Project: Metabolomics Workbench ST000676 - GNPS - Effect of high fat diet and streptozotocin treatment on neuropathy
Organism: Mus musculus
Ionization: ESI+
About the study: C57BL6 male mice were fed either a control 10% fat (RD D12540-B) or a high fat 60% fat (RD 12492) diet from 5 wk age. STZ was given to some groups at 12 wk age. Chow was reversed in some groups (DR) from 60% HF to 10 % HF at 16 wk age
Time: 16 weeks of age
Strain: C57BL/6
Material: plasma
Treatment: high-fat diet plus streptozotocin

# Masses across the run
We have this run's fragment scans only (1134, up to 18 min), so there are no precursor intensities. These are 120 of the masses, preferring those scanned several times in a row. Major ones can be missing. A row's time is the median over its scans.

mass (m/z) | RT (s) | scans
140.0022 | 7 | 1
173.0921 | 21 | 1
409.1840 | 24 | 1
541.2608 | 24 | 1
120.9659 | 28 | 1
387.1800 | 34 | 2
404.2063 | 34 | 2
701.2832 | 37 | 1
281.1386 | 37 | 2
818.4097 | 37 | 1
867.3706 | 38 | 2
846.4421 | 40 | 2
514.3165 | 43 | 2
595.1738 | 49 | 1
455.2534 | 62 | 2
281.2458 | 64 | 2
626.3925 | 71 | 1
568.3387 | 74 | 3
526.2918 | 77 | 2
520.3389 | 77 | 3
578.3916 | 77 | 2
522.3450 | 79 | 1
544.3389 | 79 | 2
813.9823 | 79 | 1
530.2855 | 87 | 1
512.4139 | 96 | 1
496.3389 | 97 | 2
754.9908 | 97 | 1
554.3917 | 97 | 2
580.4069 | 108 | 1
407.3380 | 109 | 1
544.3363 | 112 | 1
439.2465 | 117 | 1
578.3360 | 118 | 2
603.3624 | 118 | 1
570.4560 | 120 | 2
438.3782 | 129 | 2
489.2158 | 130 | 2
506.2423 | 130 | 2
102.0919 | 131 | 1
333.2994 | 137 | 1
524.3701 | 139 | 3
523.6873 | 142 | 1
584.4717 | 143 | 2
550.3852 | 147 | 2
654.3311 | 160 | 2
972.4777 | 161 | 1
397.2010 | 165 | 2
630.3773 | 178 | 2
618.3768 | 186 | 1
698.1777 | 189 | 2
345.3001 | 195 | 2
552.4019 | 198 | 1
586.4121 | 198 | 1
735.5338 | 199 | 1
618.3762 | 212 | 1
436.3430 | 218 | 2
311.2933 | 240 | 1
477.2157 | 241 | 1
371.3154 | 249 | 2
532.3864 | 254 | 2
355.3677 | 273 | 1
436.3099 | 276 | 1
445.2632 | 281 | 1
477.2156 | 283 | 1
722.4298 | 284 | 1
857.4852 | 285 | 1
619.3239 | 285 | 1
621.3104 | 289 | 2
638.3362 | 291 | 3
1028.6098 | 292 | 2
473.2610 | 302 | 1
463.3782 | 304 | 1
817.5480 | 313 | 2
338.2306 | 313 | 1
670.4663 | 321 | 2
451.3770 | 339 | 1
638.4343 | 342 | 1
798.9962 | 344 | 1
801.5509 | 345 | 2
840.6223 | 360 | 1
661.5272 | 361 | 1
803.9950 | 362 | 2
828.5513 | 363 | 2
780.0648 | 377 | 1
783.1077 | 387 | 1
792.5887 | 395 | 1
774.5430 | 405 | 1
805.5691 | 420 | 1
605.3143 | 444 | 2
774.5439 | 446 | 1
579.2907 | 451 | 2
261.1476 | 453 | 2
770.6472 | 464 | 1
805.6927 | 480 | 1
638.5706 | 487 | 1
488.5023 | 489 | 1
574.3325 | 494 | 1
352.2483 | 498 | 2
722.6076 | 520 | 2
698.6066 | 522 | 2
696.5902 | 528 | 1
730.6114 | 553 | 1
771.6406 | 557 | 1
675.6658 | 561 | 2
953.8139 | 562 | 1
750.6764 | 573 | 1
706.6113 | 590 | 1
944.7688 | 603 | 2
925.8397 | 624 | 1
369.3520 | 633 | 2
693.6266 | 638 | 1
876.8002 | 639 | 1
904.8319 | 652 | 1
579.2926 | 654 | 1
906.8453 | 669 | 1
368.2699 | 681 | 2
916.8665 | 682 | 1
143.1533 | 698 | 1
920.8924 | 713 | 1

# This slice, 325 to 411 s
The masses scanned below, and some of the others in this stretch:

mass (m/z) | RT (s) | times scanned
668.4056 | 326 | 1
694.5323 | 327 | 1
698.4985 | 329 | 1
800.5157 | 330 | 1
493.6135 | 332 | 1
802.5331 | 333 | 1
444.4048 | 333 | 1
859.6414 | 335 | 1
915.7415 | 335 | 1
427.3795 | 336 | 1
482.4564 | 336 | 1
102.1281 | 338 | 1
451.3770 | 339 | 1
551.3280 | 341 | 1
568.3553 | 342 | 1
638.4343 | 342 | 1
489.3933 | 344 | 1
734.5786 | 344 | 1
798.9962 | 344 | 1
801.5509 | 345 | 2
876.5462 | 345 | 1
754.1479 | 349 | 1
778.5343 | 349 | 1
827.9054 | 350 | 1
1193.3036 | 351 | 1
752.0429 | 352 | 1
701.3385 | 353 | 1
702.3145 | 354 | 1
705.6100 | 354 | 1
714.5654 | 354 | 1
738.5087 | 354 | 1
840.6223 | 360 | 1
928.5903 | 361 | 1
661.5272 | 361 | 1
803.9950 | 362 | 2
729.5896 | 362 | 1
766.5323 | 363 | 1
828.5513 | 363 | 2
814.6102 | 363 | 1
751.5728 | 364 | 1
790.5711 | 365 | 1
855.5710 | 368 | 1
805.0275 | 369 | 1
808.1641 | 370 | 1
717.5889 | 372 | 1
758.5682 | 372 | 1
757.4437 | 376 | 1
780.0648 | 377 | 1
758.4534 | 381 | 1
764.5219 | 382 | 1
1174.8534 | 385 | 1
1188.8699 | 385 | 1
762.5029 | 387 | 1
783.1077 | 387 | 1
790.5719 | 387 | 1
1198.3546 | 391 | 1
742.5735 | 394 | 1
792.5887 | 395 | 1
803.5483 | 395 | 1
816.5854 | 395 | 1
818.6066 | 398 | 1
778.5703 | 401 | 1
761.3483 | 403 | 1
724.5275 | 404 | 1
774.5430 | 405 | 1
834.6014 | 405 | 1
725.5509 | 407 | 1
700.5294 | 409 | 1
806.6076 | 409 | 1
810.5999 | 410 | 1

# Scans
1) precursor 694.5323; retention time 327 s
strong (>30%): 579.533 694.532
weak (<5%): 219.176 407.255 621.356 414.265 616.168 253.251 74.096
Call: Ion formula C37H77NO8P+; adduct and structure open.

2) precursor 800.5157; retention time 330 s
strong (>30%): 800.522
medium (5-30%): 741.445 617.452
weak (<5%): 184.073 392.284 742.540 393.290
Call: Tentatively the lipid PC 36:6 (C44H76NO8P, [M+Na]+).
Annotated peaks:
  741.445 C41H67NaO8P+
  800.522 C44H76NNaO8P+ precursor

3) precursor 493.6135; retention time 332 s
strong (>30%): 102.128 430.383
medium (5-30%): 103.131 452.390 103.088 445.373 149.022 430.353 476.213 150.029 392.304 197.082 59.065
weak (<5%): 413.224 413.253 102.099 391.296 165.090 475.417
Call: Low-mass fragments fit 103.088 C4H11N2O+, 102.128 C6H16N+.

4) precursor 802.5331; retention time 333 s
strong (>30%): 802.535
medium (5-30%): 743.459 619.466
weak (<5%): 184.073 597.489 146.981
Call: Probably PC 36:5, C44H78NO8P, as [M+Na]+.
Annotated peaks:
  146.981 C2H5NaO4P+
  743.459 C41H69NaO8P+
  802.535 C44H78NNaO8P+ precursor

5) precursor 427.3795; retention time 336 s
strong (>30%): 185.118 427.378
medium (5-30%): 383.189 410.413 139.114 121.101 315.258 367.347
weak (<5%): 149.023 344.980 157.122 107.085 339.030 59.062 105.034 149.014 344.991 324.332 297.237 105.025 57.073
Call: Candidate ion formulas, none certain: C26H51O4+ 0.54. If right, neutral C26H50O4, [M+H]+. Assuming C26H51O4+: peaks explained: 185.118 C10H17O3+, 121.101 C9H13+.

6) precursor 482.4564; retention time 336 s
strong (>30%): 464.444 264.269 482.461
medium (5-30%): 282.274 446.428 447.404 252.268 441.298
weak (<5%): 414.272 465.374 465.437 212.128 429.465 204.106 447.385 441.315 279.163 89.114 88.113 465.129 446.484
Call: Tentatively the lipid Cer 30:1;O2 (C30H59NO3, [M+H]+).
Annotated peaks:
  252.268 C17H34N+
  264.269 C18H34N+
  464.444 C30H58NO2+
  482.461 C30H60NO3+ precursor

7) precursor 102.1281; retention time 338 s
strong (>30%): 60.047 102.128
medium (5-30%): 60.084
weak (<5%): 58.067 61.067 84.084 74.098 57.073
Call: Ion formula probably C6H16N+. Some main peaks are unassigned, so the spectrum may be mixed.

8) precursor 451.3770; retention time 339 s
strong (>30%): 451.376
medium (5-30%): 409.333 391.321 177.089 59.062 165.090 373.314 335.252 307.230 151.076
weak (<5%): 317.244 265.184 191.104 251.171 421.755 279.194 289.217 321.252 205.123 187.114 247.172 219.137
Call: Ion formula probably C28H51O4+.

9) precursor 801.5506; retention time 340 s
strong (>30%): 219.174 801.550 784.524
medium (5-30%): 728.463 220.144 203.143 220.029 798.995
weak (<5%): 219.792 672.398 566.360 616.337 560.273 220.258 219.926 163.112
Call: [M+NH4]+ of C48H69N3O6; best candidate, uncertain: Irganox 3114, CC(C)(C)c1cc(Cn2c(=O)n(Cc3cc(C(C)(C)C)c(O)c(C(C)(C)C)c3)c(=O)n(Cc3cc(C(C)(C)C)c(O)c(C(C)(C)C)c3)c2=O)cc(C(C)(C)C)c1O. Likely class: Benzene and substituted derivatives.
Ranked candidates for C48H69N3O6 [M+NH4]+:
  Irganox 3114, CC(C)(C)c1cc(Cn2c(=O)n(Cc3cc(C(C)(C)C)c(O)c(C(C)(C)C)c3)c(=O)n(Cc3cc(C(C)(C)C)c(O)c(C(C)(C)C)c3)c2=O)cc(C(C)(C)C)c1O 0.66
  not listed 0.34
Annotated peaks:
  203.143 C14H19O+
  219.174 C15H23O+
  220.144 C12H18N3O+
  672.398 C40H54N3O6+
  728.463 C44H62N3O6+
  784.524 C48H70N3O6+
  801.550 C48H73N4O6+ precursor

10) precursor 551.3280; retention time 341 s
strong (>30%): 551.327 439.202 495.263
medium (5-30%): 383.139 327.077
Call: [M+H]+ of C34H47O4P; best candidate, uncertain: bis(2,4-ditert-butylphenyl) phenyl phosphate, CC(C)(C)c1ccc(OP(=O)(Oc2ccccc2)Oc2ccc(C(C)(C)C)cc2C(C)(C)C)c(C(C)(C)C)c1.
Ranked candidates for C34H47O4P [M+H]+:
  bis(2,4-ditert-butylphenyl) phenyl phosphate, CC(C)(C)c1ccc(OP(=O)(Oc2ccccc2)Oc2ccc(C(C)(C)C)cc2C(C)(C)C)c(C(C)(C)C)c1 0.55
  not listed 0.45
Annotated peaks:
  327.077 C18H16O4P+
  383.139 C22H24O4P+
  439.202 C26H32O4P+
  495.263 C30H40O4P+
  551.327 C34H48O4P+ precursor

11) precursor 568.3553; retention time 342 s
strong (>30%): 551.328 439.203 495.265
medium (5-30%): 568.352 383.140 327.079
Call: Comes out with scan 10, and the two masses fit one molecule, C34H47O4P, as [M+H]+ there and [M+NH4]+ here. The ion is then C34H51NO4P+.
Ranked candidates for C34H47O4P [M+NH4]+:
  bis(2,4-ditert-butylphenyl) phenyl phosphate, CC(C)(C)c1ccc(OP(=O)(Oc2ccccc2)Oc2ccc(C(C)(C)C)cc2C(C)(C)C)c(C(C)(C)C)c1 0.22
  CC(C)(C)c1ccc(OP(=O)(Oc2ccc(C(C)(C)C)cc2)Oc2ccc(C(C)(C)C)cc2C(C)(C)C)cc1 (in silico) 0.12
  not listed 0.66
Annotated peaks:
  327.079 C18H16O4P+
  383.140 C22H24O4P+
  439.203 C26H32O4P+
  495.265 C30H40O4P+
  551.328 C34H48O4P+
  568.352 C34H51NO4P+ precursor

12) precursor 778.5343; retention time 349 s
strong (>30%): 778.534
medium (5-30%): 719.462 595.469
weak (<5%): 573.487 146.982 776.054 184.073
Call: Ion formula probably C42H78NNaO8P+.
Annotated peaks:
  146.982 C2H5NaO4P+
  719.462 C39H69NaO8P+
  778.534 C42H78NNaO8P+ precursor

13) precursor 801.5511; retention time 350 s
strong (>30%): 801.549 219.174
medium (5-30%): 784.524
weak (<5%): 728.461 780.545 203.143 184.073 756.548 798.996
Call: [M+NH4]+ of C48H69N3O6; best candidate, uncertain: Irganox 3114, CC(C)(C)c1cc(Cn2c(=O)n(Cc3cc(C(C)(C)C)c(O)c(C(C)(C)C)c3)c(=O)n(Cc3cc(C(C)(C)C)c(O)c(C(C)(C)C)c3)c2=O)cc(C(C)(C)C)c1O.
Ranked candidates for C48H69N3O6 [M+NH4]+:
  Irganox 3114, CC(C)(C)c1cc(Cn2c(=O)n(Cc3cc(C(C)(C)C)c(O)c(C(C)(C)C)c3)c(=O)n(Cc3cc(C(C)(C)C)c(O)c(C(C)(C)C)c3)c2=O)cc(C(C)(C)C)c1O 0.65
  not listed 0.35
Annotated peaks:
  219.174 C15H23O+
  784.524 C48H70N3O6+
  801.549 C48H73N4O6+ precursor

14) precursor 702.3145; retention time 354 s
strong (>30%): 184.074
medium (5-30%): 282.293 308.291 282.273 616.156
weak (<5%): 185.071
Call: Unknown.

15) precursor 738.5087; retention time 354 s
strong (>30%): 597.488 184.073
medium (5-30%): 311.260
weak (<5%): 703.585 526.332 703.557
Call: Ion formula C41H73NO8P+; adduct and structure open. Likely class: Glycerophospholipids.
Annotated peaks:
  184.073 C5H15NO4P+
  311.260 C19H35O3+
  597.488 C39H65O4+

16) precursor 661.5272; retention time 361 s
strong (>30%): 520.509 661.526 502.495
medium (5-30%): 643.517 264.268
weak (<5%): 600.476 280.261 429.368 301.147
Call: Probably PE-Cer 34:1;O2, C36H73N2O6P, as [M+H]+.
Annotated peaks:
  264.268 C18H34N+
  502.495 C34H64NO+
  520.509 C34H66NO2+
  600.476 C34H67NO5P+
  643.517 C36H72N2O5P+
  661.526 C36H74N2O6P+ precursor

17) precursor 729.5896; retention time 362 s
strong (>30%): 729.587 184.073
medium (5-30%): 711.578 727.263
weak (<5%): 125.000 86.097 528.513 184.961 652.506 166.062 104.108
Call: Fragments are those of a sphingomyelin. Mass fits SM 36:2;O2, C41H81N2O6P, as [M+H]+. Only the total of carbons and double bonds is known.
Annotated peaks:
  125.000 C2H6O4P+
  184.073 C5H15NO4P+
  711.578 C41H80N2O5P+
  729.587 C41H82N2O6P+ precursor

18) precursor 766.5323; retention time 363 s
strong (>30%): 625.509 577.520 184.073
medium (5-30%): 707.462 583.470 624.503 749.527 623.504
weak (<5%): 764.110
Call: Ion formula C41H78NNaO8P+; adduct and structure open.
Annotated peaks:
  707.462 C38H69NaO8P+

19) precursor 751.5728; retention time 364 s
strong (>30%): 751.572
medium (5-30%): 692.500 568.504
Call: Appears at about the same time as scan 17, and the two masses fit one molecule, C41H81N2O6P, as [M+H]+ there and [M+Na]+ here. [M+Na]+ of SM 36:2;O2, C41H81N2O6P.
Annotated peaks:
  692.500 C38H72NNaO6P+
  751.572 C41H81N2NaO6P+ precursor

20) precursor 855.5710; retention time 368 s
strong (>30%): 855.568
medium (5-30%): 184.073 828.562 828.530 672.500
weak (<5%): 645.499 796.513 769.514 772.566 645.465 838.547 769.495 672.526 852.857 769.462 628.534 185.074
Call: Losses from the precursor: NH3 to 838.547, HCN to 828.562.

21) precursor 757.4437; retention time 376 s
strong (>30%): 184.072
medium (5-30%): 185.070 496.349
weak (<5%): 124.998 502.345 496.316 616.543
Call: Candidate ion formulas, none certain: C36H66N2NaO13+ 0.14.

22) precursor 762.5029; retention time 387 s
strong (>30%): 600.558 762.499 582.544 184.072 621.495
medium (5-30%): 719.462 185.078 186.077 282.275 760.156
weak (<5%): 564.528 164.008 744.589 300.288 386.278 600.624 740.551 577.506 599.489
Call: Ion formula C41H74NNaO8P+; adduct and structure open. This ion alone may not settle the call.
Annotated peaks:
  582.544 C36H72NO4+
  621.495 C36H71NaO4P+
  719.462 C39H69NaO8P+
  762.499 C41H74NNaO8P+ precursor

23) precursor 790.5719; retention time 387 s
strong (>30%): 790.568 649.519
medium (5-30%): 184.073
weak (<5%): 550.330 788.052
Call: Probably PC O-38:7, C46H80NO7P, as [M+H]+.
Annotated peaks:
  184.073 C5H15NO4P+
  790.568 C46H81NO7P+ precursor

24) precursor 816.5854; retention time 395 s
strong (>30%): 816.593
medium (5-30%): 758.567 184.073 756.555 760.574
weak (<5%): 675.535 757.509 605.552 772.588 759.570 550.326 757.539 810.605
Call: Ion formula C48H83NO7P+; adduct and structure open.

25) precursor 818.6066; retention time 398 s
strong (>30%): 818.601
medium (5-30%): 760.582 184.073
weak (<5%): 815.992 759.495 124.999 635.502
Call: Level 3: PC O-40:7 | C48H84NO7P | [M+H]+.
Annotated peaks:
  184.073 C5H15NO4P+
  818.601 C48H85NO7P+ precursor

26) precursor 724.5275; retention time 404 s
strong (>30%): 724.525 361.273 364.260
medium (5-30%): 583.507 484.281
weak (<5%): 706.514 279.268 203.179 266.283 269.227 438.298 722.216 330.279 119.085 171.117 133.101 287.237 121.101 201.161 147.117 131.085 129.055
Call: Tentatively the lipid PE O-36:5 (C41H74NO7P, [M+H]+).
Annotated peaks:
  203.179 C15H23+
  266.283 C18H36N+
  269.227 C20H29+
  279.268 C19H35O+
  361.273 C23H37O3+
  364.260 C18H39NO4P+
  484.281 C25H43NO6P+
  583.507 C39H67O3+
  706.514 C41H73NO6P+
  724.525 C41H75NO7P+ precursor

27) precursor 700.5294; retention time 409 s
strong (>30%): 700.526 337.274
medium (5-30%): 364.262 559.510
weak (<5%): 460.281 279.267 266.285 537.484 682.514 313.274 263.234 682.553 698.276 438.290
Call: Tentatively the lipid PE O-34:3 (C39H74NO7P, [M+H]+).
Annotated peaks:
  279.267 C19H35O+
  337.274 C21H37O3+
  460.281 C23H43NO6P+
  559.510 C37H67O3+
  700.526 C39H75NO7P+ precursor

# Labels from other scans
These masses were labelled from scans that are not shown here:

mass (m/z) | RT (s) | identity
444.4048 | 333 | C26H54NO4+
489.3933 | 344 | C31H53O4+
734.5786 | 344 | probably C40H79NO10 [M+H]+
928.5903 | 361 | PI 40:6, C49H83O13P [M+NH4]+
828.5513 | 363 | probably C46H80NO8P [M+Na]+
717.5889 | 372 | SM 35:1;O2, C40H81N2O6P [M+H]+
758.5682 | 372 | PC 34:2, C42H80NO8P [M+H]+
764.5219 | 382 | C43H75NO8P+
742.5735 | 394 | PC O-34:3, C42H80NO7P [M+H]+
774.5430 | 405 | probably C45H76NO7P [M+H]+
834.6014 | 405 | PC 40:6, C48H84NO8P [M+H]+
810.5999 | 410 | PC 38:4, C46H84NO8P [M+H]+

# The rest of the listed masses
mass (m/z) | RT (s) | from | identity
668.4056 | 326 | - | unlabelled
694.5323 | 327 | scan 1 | probably C37H77NO8P+
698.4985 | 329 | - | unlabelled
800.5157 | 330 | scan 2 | tentatively PC 36:6, C44H76NO8P [M+Na]+
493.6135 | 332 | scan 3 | unlabelled
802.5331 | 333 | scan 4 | likely PC 36:5, C44H78NO8P [M+Na]+
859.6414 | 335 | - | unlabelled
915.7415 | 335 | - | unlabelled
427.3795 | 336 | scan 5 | unlabelled
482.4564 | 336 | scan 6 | tentatively Cer 30:1;O2, C30H59NO3 [M+H]+
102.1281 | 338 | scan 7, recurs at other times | tentatively C6H16N+ (the spectrum may be mixed) (perhaps background, or a peak's tail)
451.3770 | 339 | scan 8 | tentatively C28H51O4+
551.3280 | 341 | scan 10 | tentatively bis(2,4-ditert-butylphenyl) phenyl phosphate, C34H47O4P [M+H]+, usually a lab contaminant
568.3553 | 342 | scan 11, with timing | probably [M+NH4]+ of the molecule that gives 551.3280 (tentatively bis(2,4-ditert-butylphenyl) phenyl phosphate), usually a lab contaminant
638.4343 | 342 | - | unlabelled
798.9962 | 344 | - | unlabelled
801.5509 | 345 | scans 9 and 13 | tentatively Irganox 3114, C48H69N3O6 [M+NH4]+, usually a lab contaminant
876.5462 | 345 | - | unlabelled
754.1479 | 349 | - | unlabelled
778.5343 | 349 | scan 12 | tentatively C42H78NNaO8P+
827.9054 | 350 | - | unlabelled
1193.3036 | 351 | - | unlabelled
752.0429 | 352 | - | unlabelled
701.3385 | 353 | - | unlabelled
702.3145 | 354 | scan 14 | unlabelled
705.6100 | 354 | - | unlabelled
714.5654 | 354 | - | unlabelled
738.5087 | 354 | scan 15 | C41H73NO8P+
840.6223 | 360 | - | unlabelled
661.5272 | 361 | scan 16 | likely PE-Cer 34:1;O2, C36H73N2O6P [M+H]+
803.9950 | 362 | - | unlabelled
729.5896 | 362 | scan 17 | SM 36:2;O2, C41H81N2O6P [M+H]+
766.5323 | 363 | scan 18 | C41H78NNaO8P+
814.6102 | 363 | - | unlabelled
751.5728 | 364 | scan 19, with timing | probably [M+Na]+ of the molecule that gives 729.5896 (SM 36:2;O2)
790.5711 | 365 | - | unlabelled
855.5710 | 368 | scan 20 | unlabelled
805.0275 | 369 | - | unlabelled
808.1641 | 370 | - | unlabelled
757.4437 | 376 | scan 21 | unlabelled
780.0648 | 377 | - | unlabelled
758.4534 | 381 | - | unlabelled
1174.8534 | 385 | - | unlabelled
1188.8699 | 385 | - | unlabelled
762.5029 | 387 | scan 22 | probably C41H74NNaO8P+
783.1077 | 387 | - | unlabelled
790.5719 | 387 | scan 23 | likely PC O-38:7, C46H80NO7P [M+H]+
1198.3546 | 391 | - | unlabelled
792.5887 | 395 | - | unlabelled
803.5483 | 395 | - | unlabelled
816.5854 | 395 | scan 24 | probably C48H83NO7P+
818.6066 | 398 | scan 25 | PC O-40:7, C48H84NO7P [M+H]+
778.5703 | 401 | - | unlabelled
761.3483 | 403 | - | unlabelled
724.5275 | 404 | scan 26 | tentatively PE O-36:5, C41H74NO7P [M+H]+
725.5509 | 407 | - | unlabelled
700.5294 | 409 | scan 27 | tentatively PE O-34:3, C39H74NO7P [M+H]+
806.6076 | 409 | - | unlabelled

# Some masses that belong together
- At 341 s, 2 masses probably come from one molecule, tentatively bis(2,4-ditert-butylphenyl) phenyl phosphate (C34H47O4P), usually a lab contaminant: 551.3280 [M+H]+ and 568.3553 [M+NH4]+.
- At 362 s, 2 masses probably come from one molecule, SM 36:2;O2 (C41H81N2O6P): 729.5896 [M+H]+ and 751.5728 [M+Na]+.